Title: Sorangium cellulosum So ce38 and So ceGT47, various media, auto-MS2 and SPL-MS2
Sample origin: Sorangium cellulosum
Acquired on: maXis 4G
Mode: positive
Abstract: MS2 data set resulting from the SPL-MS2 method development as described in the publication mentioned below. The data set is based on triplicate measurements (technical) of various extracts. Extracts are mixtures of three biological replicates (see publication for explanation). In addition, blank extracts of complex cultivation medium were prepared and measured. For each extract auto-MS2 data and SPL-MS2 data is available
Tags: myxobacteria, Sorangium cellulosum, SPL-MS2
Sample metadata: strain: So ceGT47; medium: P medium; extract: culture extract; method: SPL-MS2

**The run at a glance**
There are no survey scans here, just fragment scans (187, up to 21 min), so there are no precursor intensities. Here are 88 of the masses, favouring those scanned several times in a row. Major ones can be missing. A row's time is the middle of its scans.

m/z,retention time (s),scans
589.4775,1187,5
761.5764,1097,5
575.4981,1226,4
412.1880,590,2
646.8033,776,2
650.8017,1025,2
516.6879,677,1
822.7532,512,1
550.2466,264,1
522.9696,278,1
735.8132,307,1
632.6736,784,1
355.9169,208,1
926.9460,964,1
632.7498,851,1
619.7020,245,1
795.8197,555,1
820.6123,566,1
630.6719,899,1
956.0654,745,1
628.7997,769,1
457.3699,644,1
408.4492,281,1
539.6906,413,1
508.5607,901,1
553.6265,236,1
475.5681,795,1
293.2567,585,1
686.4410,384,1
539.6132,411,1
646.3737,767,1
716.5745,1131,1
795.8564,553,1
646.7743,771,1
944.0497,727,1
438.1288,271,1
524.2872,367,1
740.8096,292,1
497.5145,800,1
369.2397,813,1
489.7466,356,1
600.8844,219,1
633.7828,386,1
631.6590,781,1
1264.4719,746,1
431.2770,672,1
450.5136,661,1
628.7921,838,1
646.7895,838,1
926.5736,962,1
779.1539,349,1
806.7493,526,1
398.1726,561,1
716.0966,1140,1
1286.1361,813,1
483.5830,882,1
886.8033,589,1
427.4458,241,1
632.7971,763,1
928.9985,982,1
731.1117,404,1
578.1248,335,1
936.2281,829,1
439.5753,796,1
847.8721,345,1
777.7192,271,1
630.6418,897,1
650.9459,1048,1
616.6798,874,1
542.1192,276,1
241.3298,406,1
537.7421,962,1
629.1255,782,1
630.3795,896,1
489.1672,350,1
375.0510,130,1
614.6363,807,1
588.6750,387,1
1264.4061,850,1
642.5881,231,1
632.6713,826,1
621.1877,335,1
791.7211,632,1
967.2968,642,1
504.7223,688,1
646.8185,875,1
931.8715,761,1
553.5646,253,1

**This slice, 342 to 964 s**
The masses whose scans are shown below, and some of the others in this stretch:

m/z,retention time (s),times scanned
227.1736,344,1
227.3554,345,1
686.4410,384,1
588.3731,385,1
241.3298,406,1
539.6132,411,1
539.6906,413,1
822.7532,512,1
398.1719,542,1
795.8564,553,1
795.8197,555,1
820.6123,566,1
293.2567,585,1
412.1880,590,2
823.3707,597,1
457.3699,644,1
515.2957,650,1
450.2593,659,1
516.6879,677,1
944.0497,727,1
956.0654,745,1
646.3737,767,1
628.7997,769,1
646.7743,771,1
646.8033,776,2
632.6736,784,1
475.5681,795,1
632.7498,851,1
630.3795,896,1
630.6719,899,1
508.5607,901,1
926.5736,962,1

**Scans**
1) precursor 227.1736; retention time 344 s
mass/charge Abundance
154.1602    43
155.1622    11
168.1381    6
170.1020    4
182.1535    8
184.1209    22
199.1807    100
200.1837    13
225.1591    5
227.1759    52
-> Likely formula C12H22N2O2 ([M+H]+, ion C12H23N2O2+). Class: Carboxylic acids and derivatives.
Assigned peaks: 227.1759 = precursor | 199.1807 = C11H23N2O+ loss of CO | 182.1535 = C11H20NO+ loss of CH3NO | 168.1381 = C10H18NO+ loss of C2H5NO | 154.1602 = C10H20N+ loss of C2H3NO2
Possible structures for C12H22N2O2 [M+H]+ (probability): Cyclo(L-leucyl-leucyl), CC(C)CC1NC(=O)C(CC(C)C)NC1=O (27%) | Cyclo-(Leu-Ile), CCC(C)C1N=C(O)C(CC(C)C)N=C1O (14%) | cyclo(L-isoleucyl-isoleucyl), CCC(C)C1NC(=O)C(C(C)CC)NC1=O (7%) | something else (52%)

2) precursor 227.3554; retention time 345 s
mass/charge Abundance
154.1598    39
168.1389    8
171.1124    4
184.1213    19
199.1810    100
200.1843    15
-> Not annotated.

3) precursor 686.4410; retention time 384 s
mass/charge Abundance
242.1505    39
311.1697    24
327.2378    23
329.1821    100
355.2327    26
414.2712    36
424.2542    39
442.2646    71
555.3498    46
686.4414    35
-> Likely formula C32H59N7O9 ([M+H]+, ion C32H60N7O9+). Class: Carboxylic acids and derivatives.
Assigned peaks: 686.4414 = precursor | 327.2378 = C16H31N4O3+ | 242.1505 = C11H20N3O3+

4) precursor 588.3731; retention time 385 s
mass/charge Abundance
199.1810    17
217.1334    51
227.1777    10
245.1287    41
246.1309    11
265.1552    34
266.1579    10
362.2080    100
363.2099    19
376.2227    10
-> Likely formula C31H49N5O6 ([M+H]+, ion C31H50N5O6+). Class: Polypeptides.
Assigned peaks: 376.2227 = C20H30N3O4+ | 362.2080 = C19H28N3O4+ | 265.1552 = C14H21N2O3+ | 245.1287 = C14H17N2O2+ | 227.1777 = C17H23+ | 217.1334 = C13H17N2O+ | 199.1810 = C11H23N2O+
Possible structures for C31H49N5O6 [M+H]+ (probability): CC(C)CC(N)C(=O)NC(CC(C)C)C(=O)N1CCCC1C(=O)NC(Cc1ccccc1)C(=O)NC(C(=O)O)C(C)C (in silico) (7%) | CCC(C)C(N)C(=O)NC(C(=O)N1CCCC1C(=O)NC(Cc1ccccc1)C(=O)NC(C(=O)O)C(C)C)C(C)CC (in silico) (4%) | something else (89%)

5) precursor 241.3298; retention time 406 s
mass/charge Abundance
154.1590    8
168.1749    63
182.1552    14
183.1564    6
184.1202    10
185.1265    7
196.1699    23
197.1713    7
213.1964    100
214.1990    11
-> No annotation.

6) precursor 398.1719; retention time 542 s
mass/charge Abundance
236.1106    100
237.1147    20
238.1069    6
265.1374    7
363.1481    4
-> CCCCCCCc1nc(CCC(=O)N=CC(=O)NC(CO)C(=O)O)cs1; C18H27N3O5S, [M+H]+. No standard was run. Class: Carboxylic acids and derivatives.
Assigned peaks: 265.1374 = C14H21N2OS+ from *C=NC(=O)CCc1csc(CCCCCCC)n1 | 238.1069 = C12H16NO4+ | 236.1106 = C13H18NOS+
Possible structures for C18H27N3O5S [M+H]+ (probability): CCCCCCCc1nc(CCC(=O)N=CC(=O)NC(CO)C(=O)O)cs1 (100%) | something else (0%)

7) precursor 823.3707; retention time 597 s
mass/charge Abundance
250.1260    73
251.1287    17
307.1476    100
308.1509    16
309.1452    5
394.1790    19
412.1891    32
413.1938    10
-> Tentatively Lipothiazole D, CC(C)CCCCCc1nc(C=CC(=O)NCC(=O)NC(CO)C(=O)O)cs1 or a related isomer (C19H29N3O5S, [2M+H]+). Another ion of the same compound would help confirm this.
Assigned peaks: 250.1260 = C14H20NOS+

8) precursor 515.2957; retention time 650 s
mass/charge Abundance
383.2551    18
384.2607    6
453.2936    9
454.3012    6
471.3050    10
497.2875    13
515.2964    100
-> Likely formula C28H44O7 ([M+Na]+, ion C28H44NaO7+).
Assigned peaks: 515.2964 = precursor | 497.2875 = C28H42NaO6+ loss of H2O | 471.3050 = C27H44NaO5+ loss of CO2 | 383.2551 = C23H36NaO3+

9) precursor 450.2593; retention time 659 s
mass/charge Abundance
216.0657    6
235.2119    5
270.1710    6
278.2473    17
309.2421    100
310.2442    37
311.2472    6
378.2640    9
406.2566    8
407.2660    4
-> [M+H]+ of LPE 16:2, C21H40NO7P (rule-based lipid annotation).
Assigned peaks: 309.2421 = C19H33O3+ | 278.2473 = C18H32NO+ | 270.1710 = C14H24NO4+ | 216.0657 = C12H10NO3+

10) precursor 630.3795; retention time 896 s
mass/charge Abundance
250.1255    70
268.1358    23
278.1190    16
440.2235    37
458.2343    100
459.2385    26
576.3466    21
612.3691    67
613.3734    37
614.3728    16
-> Level 3: related to the [M+H]+ ion of Thuggacin A, CC=C(C)C=C(C)C(O)C(C)C(O)C(O)C1CC=CC=CC(O)CC(O)C(C)c2nc(cs2)C=C(CCCCCC)C(=O)O1, with +CH2 -O (-1.9793 Da). So [M+H]+ of C36H55NO6S. The scaffold is a hypothesis.
Assigned peaks: 612.3691 = C36H54NO5S+ loss of H2O | 458.2343 = C26H36NO4S+ | 440.2235 = C26H34NO3S+ | 268.1358 = C14H22NO2S+ | 250.1255 = C14H20NOS+

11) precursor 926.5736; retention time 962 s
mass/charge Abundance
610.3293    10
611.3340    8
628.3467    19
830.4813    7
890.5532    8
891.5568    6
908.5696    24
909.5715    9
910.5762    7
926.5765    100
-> Neutral losses: H2O to 908.5696, 2 H2O to 890.5532.

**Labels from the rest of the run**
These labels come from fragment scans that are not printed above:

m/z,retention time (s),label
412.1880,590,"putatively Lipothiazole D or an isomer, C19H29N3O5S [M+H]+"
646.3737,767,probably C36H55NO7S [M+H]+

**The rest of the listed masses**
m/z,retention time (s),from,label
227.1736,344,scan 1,probably C12H22N2O2 [M+H]+
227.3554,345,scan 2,not assigned
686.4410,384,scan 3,probably C32H59N7O9 [M+H]+
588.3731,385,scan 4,probably C31H49N5O6 [M+H]+
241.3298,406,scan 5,not assigned
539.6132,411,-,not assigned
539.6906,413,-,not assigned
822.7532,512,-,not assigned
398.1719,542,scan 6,"CCCCCCCc1nc(CCC(=O)N=CC(=O)NC(CO)C(=O)O)cs1, C18H27N3O5S [M+H]+"
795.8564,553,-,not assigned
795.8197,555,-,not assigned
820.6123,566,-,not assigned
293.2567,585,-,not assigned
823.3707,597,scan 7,"tentatively Lipothiazole D or an isomer, C19H29N3O5S [2M+H]+"
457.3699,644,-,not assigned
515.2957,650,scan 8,probably C28H44O7 [M+Na]+
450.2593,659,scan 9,"LPE 16:2, C21H40NO7P [M+H]+"
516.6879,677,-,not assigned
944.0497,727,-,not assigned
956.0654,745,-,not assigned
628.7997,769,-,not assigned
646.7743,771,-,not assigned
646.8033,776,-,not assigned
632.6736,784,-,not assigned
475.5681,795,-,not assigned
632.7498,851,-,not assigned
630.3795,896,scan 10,probably C36H55NO6S [M+H]+
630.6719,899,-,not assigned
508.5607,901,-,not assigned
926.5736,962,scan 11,not assigned